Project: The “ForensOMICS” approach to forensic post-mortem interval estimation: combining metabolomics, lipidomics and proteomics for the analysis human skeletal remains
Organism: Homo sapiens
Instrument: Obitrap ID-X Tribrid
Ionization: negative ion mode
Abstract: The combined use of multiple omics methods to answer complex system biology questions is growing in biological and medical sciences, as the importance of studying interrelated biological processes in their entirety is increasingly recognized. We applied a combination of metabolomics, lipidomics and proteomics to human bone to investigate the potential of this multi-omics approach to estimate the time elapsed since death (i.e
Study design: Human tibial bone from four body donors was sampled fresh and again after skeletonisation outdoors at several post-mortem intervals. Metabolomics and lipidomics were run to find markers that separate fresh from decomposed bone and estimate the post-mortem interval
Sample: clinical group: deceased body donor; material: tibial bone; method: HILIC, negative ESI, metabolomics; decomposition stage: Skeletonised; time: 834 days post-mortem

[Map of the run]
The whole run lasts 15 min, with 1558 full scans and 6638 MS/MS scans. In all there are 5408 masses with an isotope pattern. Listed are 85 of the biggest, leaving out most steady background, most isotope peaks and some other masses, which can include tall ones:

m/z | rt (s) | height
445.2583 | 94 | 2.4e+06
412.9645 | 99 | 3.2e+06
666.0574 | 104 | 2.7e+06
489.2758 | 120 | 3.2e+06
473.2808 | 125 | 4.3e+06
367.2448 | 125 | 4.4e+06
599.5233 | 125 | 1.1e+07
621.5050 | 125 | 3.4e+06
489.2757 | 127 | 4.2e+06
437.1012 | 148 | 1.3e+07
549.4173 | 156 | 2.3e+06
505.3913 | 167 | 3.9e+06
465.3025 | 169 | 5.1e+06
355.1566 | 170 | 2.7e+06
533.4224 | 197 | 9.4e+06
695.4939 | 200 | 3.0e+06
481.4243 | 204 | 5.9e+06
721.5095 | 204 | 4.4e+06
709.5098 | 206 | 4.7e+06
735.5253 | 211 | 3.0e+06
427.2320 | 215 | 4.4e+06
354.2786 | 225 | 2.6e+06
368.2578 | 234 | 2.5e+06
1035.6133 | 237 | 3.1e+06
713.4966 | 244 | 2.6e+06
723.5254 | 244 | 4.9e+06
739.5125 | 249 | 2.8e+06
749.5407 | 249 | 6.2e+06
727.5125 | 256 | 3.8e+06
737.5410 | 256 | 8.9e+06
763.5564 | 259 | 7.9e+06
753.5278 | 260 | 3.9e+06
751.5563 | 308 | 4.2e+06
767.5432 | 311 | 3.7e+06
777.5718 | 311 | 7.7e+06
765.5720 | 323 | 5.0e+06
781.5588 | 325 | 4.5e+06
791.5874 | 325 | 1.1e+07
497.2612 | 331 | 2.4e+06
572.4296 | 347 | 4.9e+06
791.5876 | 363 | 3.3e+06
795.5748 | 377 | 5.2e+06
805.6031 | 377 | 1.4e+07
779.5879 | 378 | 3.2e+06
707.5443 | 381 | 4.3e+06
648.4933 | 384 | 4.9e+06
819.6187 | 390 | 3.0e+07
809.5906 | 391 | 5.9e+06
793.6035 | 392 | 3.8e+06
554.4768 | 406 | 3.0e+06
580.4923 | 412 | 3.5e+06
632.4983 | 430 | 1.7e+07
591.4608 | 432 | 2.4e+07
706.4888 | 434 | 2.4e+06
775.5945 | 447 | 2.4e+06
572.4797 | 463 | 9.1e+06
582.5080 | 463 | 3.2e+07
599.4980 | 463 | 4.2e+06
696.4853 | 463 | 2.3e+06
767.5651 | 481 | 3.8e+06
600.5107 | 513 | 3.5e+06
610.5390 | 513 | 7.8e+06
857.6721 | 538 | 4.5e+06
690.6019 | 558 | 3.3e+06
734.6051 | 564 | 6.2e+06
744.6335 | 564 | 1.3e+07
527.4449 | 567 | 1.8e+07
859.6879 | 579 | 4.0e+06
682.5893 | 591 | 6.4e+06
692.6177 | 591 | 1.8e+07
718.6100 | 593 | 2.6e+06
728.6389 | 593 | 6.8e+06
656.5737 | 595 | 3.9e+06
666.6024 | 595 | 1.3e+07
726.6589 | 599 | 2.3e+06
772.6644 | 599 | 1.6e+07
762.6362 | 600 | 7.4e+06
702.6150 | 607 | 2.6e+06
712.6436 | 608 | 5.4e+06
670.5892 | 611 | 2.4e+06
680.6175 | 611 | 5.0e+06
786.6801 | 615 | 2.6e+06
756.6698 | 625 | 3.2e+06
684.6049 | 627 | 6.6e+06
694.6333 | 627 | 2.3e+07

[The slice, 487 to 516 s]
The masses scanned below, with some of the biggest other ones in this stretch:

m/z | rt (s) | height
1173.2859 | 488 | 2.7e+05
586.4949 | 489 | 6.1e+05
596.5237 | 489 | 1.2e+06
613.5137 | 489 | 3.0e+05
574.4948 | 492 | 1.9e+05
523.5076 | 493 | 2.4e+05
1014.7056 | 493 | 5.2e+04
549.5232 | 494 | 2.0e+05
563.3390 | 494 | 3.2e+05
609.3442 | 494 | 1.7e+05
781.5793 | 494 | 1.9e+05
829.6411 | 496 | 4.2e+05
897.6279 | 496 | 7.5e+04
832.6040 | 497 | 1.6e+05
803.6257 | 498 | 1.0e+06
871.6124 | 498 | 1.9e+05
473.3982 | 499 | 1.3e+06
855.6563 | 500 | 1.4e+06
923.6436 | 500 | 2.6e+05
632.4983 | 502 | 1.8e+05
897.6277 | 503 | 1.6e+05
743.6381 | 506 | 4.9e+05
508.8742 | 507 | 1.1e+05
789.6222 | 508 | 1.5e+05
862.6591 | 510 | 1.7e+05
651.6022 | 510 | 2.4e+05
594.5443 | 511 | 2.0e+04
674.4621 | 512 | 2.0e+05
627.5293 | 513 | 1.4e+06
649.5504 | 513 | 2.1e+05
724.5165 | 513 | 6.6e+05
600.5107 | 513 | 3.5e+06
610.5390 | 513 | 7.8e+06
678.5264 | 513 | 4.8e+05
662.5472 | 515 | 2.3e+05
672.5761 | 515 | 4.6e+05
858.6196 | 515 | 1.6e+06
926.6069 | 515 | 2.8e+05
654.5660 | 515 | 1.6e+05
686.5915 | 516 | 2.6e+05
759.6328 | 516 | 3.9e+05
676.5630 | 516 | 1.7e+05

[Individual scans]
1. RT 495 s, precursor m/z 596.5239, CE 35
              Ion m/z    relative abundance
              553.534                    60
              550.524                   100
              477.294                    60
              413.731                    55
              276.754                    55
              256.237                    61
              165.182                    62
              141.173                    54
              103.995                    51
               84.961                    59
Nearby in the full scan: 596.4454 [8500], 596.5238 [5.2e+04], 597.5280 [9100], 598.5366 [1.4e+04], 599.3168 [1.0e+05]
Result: Tentative composition C36H70NO5-. Some main peaks are unassigned, so the spectrum may be mixed.

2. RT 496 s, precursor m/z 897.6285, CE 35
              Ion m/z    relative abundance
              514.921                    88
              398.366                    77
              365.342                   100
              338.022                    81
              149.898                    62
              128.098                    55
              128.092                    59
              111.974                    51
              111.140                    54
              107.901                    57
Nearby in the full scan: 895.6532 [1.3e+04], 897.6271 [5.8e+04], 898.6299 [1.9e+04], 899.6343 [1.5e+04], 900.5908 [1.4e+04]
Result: Tentative composition C47H91N2NaO10P-. Another ion of the same compound would help confirm this. Some main peaks are unassigned, so the spectrum may be mixed.

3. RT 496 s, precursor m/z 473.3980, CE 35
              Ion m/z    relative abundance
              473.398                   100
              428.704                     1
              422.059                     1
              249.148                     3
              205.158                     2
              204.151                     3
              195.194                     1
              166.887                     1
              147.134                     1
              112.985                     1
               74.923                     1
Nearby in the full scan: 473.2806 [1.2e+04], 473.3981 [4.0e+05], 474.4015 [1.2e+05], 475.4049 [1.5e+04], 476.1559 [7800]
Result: Tentative composition C31H53O3-. This scan alone may not settle the call. Confidence 0.86.
Ranked candidates for C31H54O3 [M-H]-:
  0.21 hexadecyl 3,5-ditert-butyl-4-hydroxybenzoate, CCCCCCCCCCCCCCCCOC(=O)c1cc(C(C)(C)C)c(O)c(C(C)(C)C)c1
  0.08 hexadecan-7-yl 3,5-dibutyl-4-hydroxybenzoate, CCCCCCCCCC(CCCCCC)OC(=O)c1cc(CCCC)c(O)c(CCCC)c1
  0.08 hexadecyl 3,5-dibutyl-4-hydroxybenzoate, CCCCCCCCCCCCCCCCOC(=O)c1cc(CCCC)c(O)c(CCCC)c1
  0.08 hexadecyl 3,5-ditert-butyl-2-hydroxybenzoate, CCCCCCCCCCCCCCCCOC(=O)c1cc(C(C)(C)C)cc(C(C)(C)C)c1O
  0.08 hexadecyl 4-hydroxy-3,5-bis(2-methylpropyl)benzoate, CCCCCCCCCCCCCCCCOC(=O)c1cc(CC(C)C)c(O)c(CC(C)C)c1
  0.47 other
Peaks:
  205.158 = C14H21O-
  249.148 = C15H21O3-
  473.398 = precursor

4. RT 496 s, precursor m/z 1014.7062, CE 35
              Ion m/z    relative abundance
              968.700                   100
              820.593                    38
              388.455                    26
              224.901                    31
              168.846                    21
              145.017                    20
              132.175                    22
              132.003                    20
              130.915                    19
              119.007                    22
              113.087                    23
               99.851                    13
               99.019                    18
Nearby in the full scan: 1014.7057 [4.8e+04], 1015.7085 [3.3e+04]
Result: Tentative composition C59H101NO10P-. This scan alone may not settle the call. Some main peaks are unassigned, so the spectrum may be mixed.

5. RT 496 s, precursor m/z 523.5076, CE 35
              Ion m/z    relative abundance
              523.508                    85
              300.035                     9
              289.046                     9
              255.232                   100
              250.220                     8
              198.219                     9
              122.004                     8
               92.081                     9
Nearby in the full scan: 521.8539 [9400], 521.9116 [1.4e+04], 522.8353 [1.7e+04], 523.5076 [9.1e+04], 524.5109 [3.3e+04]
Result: Ion C34H67O3-, likely [M-H]- of C34H68O3; structure open. This scan alone may not settle the call. Confidence 0.90.
Ranked candidates for C34H68O3 [M-H]-:
  0.07 12-hydroxyoctadecyl hexadecanoate, CCCCCCCCCCCCCCCC(=O)OCCCCCCCCCCCC(O)CCCCCC
  0.05 7-hydroxyoctadecyl hexadecanoate, CCCCCCCCCCCCCCCC(=O)OCCCCCCC(O)CCCCCCCCCCC
  0.88 other
Peaks:
  255.232 = C16H31O2-
  523.508 = precursor

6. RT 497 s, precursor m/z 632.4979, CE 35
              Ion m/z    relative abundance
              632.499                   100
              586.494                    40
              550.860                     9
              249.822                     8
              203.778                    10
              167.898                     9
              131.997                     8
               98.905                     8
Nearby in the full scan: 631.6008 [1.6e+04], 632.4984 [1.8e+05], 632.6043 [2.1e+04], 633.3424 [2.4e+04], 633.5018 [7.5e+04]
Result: Tentative composition C36H71ClNO5-. Another ion of the same compound would help confirm this. Confidence 0.81.
Peaks:
  586.494 = C35H69ClNO3- loss of CH2O2
  632.499 = precursor

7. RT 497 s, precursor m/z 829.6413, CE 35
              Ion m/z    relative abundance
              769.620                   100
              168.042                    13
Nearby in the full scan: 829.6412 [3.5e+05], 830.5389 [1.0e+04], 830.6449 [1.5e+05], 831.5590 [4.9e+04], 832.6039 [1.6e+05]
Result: SM 40:2;O2, C45H89N2O6P, [M+HCOO]-; sphingomyelin by its class-specific fragments.
Peaks:
  168.042 = C4H11NO4P-
  769.620 = C44H86N2O6P- loss of C2H4O2

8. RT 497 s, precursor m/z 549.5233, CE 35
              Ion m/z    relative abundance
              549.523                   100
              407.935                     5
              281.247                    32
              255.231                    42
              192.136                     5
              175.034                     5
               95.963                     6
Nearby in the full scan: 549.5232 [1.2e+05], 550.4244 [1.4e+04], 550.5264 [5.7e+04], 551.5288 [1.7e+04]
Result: Ion C36H69O3-, likely [M-H]- of C36H70O3; structure open. This scan alone may not settle the call. Confidence 0.91.
Ranked candidates for C36H70O3 [M-H]-:
  0.07 18-hydroxyoctadecyl (Z)-octadec-9-enoate, CCCCCCCCC=CCCCCCCCC(=O)OCCCCCCCCCCCCCCCCCCO
  0.07 [(Z,12R)-12-hydroxyoctadec-9-enyl] octadecanoate, CCCCCCCCCCCCCCCCCC(=O)OCCCCCCCCC=CCC(O)CCCCCC
  0.05 hexadecanoyl icosanoate, CCCCCCCCCCCCCCCCCCCC(=O)OC(=O)CCCCCCCCCCCCCCC
  0.03 octadecanoyl octadecanoate, CCCCCCCCCCCCCCCCCC(=O)OC(=O)CCCCCCCCCCCCCCCCC
  0.78 other
Peaks:
  255.231 = C16H31O2-
  281.247 = C18H33O2-
  549.523 = precursor

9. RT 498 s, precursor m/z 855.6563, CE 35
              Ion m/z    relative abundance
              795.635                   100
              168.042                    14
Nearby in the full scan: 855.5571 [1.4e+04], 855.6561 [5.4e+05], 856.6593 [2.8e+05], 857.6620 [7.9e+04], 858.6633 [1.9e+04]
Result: Lipid SM 42:3;O2 (C47H91N2O6P, [M+HCOO]-); chains and positions are not fixed. Confidence 0.98.
Peaks:
  168.042 = C4H11NO4P-
  795.635 = C46H88N2O6P- loss of C2H4O2

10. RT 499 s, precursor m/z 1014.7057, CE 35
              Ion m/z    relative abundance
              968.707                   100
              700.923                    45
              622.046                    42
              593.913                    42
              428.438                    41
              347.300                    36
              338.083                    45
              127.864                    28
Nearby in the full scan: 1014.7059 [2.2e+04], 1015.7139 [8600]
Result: Tentative composition C59H101NO10P-. This scan alone may not settle the call. Confidence 0.72.
Peaks:
  338.083 = C22H12NO3-
  968.707 = C58H99NO8P- loss of CH2O2

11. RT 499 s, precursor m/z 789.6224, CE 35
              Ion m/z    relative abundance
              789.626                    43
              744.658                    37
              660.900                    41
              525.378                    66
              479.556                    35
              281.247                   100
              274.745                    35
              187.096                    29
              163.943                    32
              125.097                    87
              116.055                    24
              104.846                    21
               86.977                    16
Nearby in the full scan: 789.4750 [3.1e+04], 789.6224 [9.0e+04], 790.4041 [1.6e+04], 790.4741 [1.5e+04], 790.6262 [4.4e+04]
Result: Tentative composition C48H85O8-.
Peaks:
  125.097 = C8H13O-
  187.096 = C9H15O4-
  281.247 = C18H33O2-
  479.556 = C34H71-
  525.378 = C30H53O7-
  789.626 = precursor

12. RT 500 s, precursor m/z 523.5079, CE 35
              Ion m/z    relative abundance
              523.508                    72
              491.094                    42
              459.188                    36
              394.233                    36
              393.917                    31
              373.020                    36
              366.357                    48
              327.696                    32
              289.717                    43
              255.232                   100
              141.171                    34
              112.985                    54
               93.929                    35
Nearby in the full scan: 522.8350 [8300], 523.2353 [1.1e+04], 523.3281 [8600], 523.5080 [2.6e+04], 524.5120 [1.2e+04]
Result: The ion is C34H67O3-. This scan alone may not settle the call. Some main peaks are unassigned, so the spectrum may be mixed.

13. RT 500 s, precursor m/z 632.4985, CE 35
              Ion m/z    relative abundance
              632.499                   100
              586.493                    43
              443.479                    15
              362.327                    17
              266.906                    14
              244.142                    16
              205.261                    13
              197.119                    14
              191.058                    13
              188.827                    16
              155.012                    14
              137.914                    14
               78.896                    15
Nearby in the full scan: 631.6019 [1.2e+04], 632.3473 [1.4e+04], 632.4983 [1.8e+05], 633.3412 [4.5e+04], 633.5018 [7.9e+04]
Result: Tentative composition C36H71ClNO5-. Another ion of the same compound would help confirm this.

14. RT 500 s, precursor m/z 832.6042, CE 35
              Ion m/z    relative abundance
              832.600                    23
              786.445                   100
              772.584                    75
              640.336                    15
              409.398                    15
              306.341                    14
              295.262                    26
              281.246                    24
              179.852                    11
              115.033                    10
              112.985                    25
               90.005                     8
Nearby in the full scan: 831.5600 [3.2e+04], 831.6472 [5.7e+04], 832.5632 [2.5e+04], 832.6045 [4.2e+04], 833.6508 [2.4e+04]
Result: The ion is C45H87NO10P-.

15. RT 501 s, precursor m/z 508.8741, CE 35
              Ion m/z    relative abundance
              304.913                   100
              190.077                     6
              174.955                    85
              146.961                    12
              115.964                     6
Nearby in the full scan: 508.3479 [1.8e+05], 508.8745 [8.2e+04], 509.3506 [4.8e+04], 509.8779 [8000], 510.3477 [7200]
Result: Likely inorganic or metal-containing ion. Confidence 0.80. The spectrum may be mixed.

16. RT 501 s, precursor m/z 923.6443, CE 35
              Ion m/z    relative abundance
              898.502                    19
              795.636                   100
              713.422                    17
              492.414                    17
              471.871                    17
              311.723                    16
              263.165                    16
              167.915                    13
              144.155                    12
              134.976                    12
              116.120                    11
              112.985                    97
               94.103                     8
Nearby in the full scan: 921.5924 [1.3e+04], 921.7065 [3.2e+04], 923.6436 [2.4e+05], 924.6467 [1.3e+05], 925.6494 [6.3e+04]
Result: Elutes with scan 9, and the two masses fit one molecule, C47H91N2O6P, as [M+HCOO]- there and [M+HCOO+HCOONa]- here. So this ion is probably C49H93N2NaO10P-.
Peaks:
  112.985 = C2H2NaO4-

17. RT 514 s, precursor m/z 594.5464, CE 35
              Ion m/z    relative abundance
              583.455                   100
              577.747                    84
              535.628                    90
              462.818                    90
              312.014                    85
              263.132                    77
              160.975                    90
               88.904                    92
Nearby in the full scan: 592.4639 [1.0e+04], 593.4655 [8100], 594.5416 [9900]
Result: Likely inorganic or metal-containing ion. Confidence 0.65.

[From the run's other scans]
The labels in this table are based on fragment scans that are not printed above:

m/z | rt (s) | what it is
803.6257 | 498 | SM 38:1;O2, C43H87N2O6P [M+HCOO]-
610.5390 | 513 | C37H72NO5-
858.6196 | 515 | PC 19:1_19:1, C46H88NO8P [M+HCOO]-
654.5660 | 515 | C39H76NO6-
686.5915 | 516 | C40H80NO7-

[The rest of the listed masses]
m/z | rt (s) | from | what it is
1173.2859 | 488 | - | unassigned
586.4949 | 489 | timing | probably [M+Cl]- of the molecule that gives 596.5237 (tentatively C35H69NO3)
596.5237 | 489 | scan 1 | tentatively C36H70NO5- (the spectrum may be mixed), which with 586.4949 and 613.5137 fits [M+HCOO]- of C35H69NO3
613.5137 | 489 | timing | probably [M+NO3]- of the molecule that gives 596.5237 (tentatively C35H69NO3)
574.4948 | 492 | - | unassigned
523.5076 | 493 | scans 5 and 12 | probably C34H68O3 [M-H]-
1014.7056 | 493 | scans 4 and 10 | tentatively C59H101NO10P- (the spectrum may be mixed)
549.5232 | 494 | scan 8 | probably C36H70O3 [M-H]-
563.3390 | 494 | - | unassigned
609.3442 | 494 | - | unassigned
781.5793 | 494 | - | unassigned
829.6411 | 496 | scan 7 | SM 40:2;O2, C45H89N2O6P [M+HCOO]-
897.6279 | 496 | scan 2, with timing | probably [M+HCOO+HCOONa]- of the molecule that gives 829.6411 (SM 40:2;O2)
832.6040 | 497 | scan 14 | probably C45H87NO10P-
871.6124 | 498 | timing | probably [M+HCOO+HCOONa]- of the molecule that gives 803.6257 (SM 38:1;O2)
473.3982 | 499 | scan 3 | tentatively C31H53O3-
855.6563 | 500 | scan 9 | SM 42:3;O2, C47H91N2O6P [M+HCOO]-
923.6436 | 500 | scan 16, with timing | probably [M+HCOO+HCOONa]- of the molecule that gives 855.6563 (SM 42:3;O2)
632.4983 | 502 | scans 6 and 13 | tentatively C36H71ClNO5-
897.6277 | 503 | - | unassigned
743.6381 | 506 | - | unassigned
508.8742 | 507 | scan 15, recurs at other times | probably an inorganic or metal-containing ion (perhaps background, or a peak's tail)
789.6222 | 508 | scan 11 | tentatively C48H85O8-
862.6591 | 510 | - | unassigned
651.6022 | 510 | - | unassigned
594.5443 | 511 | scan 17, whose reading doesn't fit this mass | unassigned
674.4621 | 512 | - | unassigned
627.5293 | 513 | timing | probably [M+NO3]- of the molecule that gives 610.5390 (C36H71NO3)
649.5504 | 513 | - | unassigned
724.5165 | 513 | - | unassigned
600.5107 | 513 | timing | probably [M+Cl]- of the molecule that gives 610.5390 (C36H71NO3)
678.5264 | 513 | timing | probably [M+HCOO+HCOONa]- of the molecule that gives 610.5390 (C36H71NO3)
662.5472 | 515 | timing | probably [M+Cl]- of the molecule that gives 686.5915 (C38H77NO5)
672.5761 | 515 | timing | probably [M+HCOO]- of the molecule that gives 686.5915 (C38H77NO5)
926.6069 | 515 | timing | probably [M+HCOO+HCOONa]- of the molecule that gives 858.6196 (PC 19:1_19:1)
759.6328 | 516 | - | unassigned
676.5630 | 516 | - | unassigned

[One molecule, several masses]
- At 489 s, 3 masses probably come from one molecule, C35H69NO3: 596.5237 [M+HCOO]-, 586.4949 [M+Cl]- and 613.5137 [M+NO3]-.
- At 496 s, 2 masses probably come from one molecule, SM 40:2;O2 (C45H89N2O6P): 829.6411 [M+HCOO]- and 897.6279 [M+HCOO+HCOONa]-.
- At 498 s, 2 masses probably come from one molecule, SM 38:1;O2 (C43H87N2O6P): 803.6257 [M+HCOO]- and 871.6124 [M+HCOO+HCOONa]-.
- At 500 s, 2 masses probably come from one molecule, SM 42:3;O2 (C47H91N2O6P): 855.6563 [M+HCOO]- and 923.6436 [M+HCOO+HCOONa]-.
- At 513 s, 4 masses probably come from one molecule, C36H71NO3: 610.5390 [M+HCOO]-, 600.5107 [M+Cl]-, 627.5293 [M+NO3]- and 678.5264 [M+HCOO+HCOONa]-.
- At 515 s, 2 masses probably come from one molecule, PC 19:1_19:1 (C46H88NO8P): 858.6196 [M+HCOO]- and 926.6069 [M+HCOO+HCOONa]-.
- At 516 s, 3 masses probably come from one molecule, C38H77NO5: 686.5915 [M+CH3COO]-, 672.5761 [M+HCOO]- and 662.5472 [M+Cl]-.